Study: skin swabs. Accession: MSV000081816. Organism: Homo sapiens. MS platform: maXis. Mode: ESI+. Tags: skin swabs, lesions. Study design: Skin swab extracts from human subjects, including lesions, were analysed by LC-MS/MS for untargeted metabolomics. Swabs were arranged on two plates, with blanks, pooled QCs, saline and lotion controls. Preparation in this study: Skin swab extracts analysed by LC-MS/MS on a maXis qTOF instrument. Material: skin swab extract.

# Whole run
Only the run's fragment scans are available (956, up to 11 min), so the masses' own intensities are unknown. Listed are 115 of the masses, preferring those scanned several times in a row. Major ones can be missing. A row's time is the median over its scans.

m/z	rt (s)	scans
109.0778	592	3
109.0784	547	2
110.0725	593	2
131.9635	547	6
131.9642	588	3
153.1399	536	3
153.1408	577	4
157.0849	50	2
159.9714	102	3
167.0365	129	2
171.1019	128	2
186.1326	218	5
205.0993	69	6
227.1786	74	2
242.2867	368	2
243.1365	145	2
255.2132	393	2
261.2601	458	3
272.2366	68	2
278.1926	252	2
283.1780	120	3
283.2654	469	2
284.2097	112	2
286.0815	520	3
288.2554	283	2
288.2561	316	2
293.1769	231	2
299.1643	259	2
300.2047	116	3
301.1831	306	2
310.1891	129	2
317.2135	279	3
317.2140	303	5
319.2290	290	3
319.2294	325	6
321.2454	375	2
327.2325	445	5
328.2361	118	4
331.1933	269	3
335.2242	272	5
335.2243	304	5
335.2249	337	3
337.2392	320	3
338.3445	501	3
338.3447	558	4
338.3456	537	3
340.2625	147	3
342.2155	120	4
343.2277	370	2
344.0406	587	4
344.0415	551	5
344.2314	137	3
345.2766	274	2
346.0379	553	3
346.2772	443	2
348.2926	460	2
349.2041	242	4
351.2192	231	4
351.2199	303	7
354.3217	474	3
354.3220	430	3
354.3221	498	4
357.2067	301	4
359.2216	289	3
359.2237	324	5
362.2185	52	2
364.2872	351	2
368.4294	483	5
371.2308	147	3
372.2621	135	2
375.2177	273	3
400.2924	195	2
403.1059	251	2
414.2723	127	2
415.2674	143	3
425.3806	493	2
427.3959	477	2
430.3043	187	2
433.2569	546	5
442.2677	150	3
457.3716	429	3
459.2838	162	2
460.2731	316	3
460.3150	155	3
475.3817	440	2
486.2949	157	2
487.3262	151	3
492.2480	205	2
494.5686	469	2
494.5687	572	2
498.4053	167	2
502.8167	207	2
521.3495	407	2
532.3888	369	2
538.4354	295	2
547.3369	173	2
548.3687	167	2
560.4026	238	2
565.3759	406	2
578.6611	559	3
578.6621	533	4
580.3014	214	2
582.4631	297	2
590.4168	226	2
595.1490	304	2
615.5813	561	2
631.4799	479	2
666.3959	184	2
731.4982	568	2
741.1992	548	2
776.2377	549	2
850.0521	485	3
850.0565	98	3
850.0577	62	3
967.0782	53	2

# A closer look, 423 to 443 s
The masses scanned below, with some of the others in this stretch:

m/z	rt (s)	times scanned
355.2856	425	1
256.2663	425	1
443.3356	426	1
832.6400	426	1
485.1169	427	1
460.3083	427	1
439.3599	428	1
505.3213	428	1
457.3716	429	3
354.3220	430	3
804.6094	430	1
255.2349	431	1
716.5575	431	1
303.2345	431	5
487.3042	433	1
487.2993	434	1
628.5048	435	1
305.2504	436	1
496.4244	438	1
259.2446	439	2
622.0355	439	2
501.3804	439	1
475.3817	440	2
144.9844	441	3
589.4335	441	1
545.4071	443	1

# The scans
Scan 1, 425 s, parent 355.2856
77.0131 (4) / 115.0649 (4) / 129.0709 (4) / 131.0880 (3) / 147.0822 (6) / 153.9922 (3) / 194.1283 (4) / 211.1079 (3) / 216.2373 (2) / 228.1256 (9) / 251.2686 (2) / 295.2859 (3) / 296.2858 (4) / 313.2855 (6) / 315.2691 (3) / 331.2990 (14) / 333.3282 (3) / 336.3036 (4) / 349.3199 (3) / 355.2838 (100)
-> Best ion formula, uncertain: C21H39O4+. A better scan would help confirm this.

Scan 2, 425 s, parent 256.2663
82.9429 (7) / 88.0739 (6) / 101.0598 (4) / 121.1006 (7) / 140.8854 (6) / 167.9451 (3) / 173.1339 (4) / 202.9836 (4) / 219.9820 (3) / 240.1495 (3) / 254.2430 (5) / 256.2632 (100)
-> Best ion formula, uncertain: C16H34NO+. A better scan would help confirm this.

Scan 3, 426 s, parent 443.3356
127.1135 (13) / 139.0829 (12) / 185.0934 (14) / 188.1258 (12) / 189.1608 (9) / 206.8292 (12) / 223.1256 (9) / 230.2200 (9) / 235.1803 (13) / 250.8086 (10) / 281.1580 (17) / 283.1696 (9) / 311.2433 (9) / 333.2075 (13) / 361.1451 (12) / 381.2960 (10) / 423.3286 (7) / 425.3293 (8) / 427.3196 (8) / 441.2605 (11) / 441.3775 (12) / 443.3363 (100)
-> The ion is C23H48NaO6+. This ion alone may not settle the call. Much of the strong signal is not assigned to this ion.

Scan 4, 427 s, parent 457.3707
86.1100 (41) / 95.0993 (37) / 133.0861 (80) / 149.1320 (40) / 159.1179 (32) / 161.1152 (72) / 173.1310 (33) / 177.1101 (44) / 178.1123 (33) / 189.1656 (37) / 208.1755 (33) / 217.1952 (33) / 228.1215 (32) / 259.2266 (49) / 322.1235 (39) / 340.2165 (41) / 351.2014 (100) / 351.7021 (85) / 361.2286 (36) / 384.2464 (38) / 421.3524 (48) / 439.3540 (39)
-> Best ion formula, uncertain: C30H49O3+. A better scan would help confirm this. Much of the strong signal is not assigned to this ion.

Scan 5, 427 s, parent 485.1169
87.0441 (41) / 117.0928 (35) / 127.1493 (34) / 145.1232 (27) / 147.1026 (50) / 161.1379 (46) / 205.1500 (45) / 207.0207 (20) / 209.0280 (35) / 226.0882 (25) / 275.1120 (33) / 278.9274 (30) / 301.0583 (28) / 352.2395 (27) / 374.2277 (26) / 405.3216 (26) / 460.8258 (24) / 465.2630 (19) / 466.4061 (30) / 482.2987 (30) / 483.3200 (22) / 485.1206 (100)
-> Low-mass fragments fit 127.1493 C9H19+, 87.0441 C4H7O2+. Formula: undetermined. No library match.

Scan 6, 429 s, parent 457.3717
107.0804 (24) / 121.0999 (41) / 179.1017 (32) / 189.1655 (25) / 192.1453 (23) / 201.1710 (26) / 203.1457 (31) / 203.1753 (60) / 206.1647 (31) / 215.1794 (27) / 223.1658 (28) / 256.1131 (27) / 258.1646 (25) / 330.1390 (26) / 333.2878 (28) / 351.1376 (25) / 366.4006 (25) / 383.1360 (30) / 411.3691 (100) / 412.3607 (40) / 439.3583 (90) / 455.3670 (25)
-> Best ion formula, uncertain: C30H49O3+. A better scan would help confirm this. Much of the strong signal is not assigned to this ion.

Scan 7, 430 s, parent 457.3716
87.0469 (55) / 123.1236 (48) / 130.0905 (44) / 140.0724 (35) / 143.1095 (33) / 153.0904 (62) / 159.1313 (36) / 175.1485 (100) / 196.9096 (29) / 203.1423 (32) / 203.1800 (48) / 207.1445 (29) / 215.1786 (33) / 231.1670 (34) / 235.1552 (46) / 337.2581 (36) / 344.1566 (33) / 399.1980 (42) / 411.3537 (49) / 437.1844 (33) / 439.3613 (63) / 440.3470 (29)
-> Best ion formula, uncertain: C30H49O3+. A better scan would help confirm this. Much of the strong signal is not assigned to this ion.

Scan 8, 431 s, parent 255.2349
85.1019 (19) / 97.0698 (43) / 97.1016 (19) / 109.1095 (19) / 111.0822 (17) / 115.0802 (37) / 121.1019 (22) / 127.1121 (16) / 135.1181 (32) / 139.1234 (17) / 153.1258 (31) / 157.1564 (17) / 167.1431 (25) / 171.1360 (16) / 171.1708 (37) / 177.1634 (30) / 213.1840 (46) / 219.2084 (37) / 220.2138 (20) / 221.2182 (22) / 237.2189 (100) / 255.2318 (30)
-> Best ion formula, uncertain: C16H31O2+. A better scan would help confirm this. Confidence 0.90.
Peak assignments: 85.1019: C6H13+ | 97.1016: C7H13+ | 111.0822: C7H11O+ | 121.1019: C9H13+ | 127.1121: C8H15O+ | 135.1181: C10H15+ | 153.1258: C10H17O+ | 167.1431: C11H19O+ | 171.1360: C10H19O2+ | 177.1634: C13H21+ | 213.1840: C13H25O2+ | 219.2084: C16H27+ | 237.2189: C16H29O+ | 255.2318: C16H31O2+ (precursor)

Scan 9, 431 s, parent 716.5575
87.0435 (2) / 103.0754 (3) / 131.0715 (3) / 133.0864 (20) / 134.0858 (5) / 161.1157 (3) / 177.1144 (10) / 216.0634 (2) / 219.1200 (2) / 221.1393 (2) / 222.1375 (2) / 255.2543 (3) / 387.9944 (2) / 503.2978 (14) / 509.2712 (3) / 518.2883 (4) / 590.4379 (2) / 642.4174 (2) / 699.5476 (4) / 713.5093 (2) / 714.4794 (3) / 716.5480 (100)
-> Best ion formula, uncertain: C36H78NO12+. A better scan would help confirm this. Confidence 0.71.
Peak assignments: 87.0435: C4H7O2+ | 103.0754: C5H11O2+ | 131.0715: C6H11O3+ | 133.0864: C6H13O3+ | 161.1157: C8H17O3+ | 216.0634: C12H10NO3+ | 219.1200: C10H19O5+ | 221.1393: C10H21O5+ | 716.5480: C36H78NO12+ (precursor)

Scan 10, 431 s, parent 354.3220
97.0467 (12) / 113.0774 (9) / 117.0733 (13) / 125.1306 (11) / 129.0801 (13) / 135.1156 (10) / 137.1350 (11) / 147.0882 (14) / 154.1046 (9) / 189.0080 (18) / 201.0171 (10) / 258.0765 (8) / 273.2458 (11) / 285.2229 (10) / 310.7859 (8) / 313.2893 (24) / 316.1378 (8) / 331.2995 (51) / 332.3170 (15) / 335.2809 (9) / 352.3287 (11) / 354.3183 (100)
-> Low-mass fragments fit 125.1306 C9H17+. Formula: undetermined. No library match.

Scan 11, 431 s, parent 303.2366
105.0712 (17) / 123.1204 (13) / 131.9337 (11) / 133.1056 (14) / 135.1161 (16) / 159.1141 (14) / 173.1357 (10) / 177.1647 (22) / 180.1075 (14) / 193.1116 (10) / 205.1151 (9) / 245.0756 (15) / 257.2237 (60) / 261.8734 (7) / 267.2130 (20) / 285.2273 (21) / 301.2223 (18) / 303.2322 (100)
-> Precursor loses H2O to 285.2273, 2 H2O to 267.2130. Tentative formulas, best first: C14H31N4O3+, score 0.31. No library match.

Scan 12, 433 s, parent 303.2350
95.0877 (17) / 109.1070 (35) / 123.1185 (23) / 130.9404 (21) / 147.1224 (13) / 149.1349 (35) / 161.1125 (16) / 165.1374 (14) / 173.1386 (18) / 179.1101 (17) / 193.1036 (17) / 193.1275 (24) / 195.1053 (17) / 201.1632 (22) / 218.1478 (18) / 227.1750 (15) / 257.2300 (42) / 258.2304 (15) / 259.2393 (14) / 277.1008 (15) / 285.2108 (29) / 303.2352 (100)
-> Best ion formula, uncertain: C20H31O2+. A better scan would help confirm this. Much of the strong signal is not assigned to this ion.

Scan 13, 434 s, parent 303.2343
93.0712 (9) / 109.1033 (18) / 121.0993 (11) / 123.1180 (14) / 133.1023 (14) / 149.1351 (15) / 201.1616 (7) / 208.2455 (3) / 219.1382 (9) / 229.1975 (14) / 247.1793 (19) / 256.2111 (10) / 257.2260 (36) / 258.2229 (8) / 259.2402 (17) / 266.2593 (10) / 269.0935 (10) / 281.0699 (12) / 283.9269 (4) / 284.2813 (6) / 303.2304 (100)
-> Best ion formula, uncertain: C20H31O2+.

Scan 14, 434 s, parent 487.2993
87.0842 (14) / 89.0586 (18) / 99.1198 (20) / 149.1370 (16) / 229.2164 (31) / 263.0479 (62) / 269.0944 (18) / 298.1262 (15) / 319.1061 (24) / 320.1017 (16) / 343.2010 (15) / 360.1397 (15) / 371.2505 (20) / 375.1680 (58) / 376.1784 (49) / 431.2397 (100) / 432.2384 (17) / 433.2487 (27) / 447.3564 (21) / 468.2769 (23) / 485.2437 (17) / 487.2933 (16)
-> Best ion formula, uncertain: C29H44O4P+. A better scan would help confirm this.

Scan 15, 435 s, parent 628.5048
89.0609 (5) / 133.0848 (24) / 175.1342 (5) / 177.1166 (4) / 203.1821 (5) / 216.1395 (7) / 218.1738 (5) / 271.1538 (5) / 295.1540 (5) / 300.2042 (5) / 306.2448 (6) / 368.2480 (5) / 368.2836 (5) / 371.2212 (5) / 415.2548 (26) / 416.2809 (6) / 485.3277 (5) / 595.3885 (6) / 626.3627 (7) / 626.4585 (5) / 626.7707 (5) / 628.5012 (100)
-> Best ion formula, uncertain: C32H70NO10+. A better scan would help confirm this.

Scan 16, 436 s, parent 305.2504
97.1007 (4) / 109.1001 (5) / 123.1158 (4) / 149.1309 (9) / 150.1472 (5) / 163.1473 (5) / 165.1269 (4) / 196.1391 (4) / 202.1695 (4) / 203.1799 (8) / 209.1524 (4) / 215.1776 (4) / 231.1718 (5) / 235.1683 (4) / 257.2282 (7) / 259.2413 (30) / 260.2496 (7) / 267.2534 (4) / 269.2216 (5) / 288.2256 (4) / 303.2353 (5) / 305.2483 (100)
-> Best ion formula, uncertain: C20H33O2+. Confidence 0.63.
Peak assignments: 97.1007: C7H13+ | 109.1001: C8H13+ | 123.1158: C9H15+ | 149.1309: C11H17+ | 163.1473: C12H19+ | 165.1269: C11H17O+ | 203.1799: C15H23+ | 209.1524: C13H21O2+ | 215.1776: C16H23+ | 231.1718: C16H23O+ | 235.1683: C15H23O2+ | 257.2282: C19H29+ | 259.2413: C19H31+ | 305.2483: C20H33O2+ (precursor)

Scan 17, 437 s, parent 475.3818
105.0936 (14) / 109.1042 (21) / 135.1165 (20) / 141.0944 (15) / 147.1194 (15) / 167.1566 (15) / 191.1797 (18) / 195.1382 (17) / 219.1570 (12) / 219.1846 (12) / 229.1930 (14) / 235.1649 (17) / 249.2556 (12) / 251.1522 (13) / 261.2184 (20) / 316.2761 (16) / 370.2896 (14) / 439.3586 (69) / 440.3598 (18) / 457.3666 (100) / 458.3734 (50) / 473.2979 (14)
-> Best ion formula, uncertain: C30H51O4+. Confidence 0.58.
Peak assignments: 135.1165: C10H15+ | 191.1797: C14H23+ | 195.1382: C12H19O2+ | 219.1570: C11H23O4+ | 229.1930: C17H25+ | 249.2556: C18H33+ | 261.2184: C18H29O+ | 439.3586: C30H47O2+ | 457.3666: C30H49O3+

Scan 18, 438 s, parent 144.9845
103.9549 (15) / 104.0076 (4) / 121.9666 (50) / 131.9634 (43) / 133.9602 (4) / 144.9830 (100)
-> Probably not a sample metabolite as such: chromium adduct ion, CrC2H7NO3+. Confidence 0.86.

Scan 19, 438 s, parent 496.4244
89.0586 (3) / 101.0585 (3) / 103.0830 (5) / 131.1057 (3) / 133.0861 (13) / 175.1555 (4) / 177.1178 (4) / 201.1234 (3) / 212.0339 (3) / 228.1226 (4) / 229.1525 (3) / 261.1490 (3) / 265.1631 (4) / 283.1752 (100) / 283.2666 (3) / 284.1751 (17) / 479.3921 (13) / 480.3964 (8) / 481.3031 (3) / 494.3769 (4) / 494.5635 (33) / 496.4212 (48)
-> Best ion formula, uncertain: C26H58NO7+. A better scan would help confirm this. Confidence 0.73.
Ranked candidates for C26H54O7 [M+NH4]+: 3,6,9,12,15,18-Hexaoxadotriacontan-1-ol, CCCCCCCCCCCCCCOCCOCCOCCOCCOCCOCCO: 0.24 | not listed: 0.76
Peak assignments: 265.1631: C12H25O6+ | 283.1752: C12H27O7+ | 479.3921: C26H55O7+ | 496.4212: C26H58NO7+ (precursor)

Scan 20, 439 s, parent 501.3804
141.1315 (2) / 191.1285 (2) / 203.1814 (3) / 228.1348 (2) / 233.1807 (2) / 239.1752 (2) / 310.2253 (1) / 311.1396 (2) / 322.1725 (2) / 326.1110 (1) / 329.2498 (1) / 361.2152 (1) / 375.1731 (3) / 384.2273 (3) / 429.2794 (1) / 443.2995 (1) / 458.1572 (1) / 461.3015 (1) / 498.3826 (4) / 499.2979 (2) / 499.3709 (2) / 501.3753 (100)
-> Best ion formula, uncertain: C26H54NaO7+. This ion alone may not settle the call.

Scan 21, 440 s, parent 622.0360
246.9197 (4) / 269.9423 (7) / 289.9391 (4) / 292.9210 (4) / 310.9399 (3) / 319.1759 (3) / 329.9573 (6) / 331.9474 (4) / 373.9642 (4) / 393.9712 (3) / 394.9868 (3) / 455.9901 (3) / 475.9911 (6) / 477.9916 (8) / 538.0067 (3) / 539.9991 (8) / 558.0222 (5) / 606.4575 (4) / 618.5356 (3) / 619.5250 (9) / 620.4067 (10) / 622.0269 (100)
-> Precursor loses CH2O2 + H2O to 558.0222. Formula: undetermined. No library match.

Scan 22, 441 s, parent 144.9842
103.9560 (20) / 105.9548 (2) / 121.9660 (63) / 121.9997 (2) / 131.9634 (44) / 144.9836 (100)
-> Probably not a sample metabolite as such: chromium adduct ion, CrC2H7NO3+. Confidence 0.86.

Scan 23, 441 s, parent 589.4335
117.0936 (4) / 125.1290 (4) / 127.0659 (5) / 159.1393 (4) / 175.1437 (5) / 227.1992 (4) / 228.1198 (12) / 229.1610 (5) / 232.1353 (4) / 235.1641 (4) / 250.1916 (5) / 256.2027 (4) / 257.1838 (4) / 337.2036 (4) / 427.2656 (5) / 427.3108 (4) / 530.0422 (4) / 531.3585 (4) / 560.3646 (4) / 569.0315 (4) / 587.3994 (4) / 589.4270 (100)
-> Best ion formula, uncertain: C30H62NaO9+. This ion alone may not settle the call.

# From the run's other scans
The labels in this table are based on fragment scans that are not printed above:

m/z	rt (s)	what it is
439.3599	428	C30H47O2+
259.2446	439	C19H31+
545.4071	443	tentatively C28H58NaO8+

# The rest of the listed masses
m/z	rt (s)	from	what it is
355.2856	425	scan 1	tentatively C21H39O4+
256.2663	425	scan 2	tentatively C16H34NO+
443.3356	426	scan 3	probably C23H48NaO6+ (the spectrum may be mixed)
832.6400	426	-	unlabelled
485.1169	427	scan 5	unlabelled
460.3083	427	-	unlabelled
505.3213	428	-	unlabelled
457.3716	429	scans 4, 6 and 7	tentatively C30H49O3+ (the spectrum may be mixed)
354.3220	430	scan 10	unlabelled
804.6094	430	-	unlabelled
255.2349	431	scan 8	tentatively C16H31O2+
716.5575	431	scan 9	tentatively C36H78NO12+
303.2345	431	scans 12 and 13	tentatively C20H31O2+ (the spectrum may be mixed)
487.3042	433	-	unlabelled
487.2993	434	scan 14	tentatively C29H44O4P+
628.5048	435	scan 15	tentatively C32H70NO10+
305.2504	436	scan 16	tentatively C20H33O2+
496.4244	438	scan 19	tentatively C26H58NO7+
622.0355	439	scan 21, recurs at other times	unlabelled (perhaps background, or a peak's tail)
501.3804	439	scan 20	tentatively C26H54NaO7+
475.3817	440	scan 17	tentatively C30H51O4+
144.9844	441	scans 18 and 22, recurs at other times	probably a chromium adduct ion (perhaps background, or a peak's tail)
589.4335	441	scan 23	tentatively C30H62NaO9+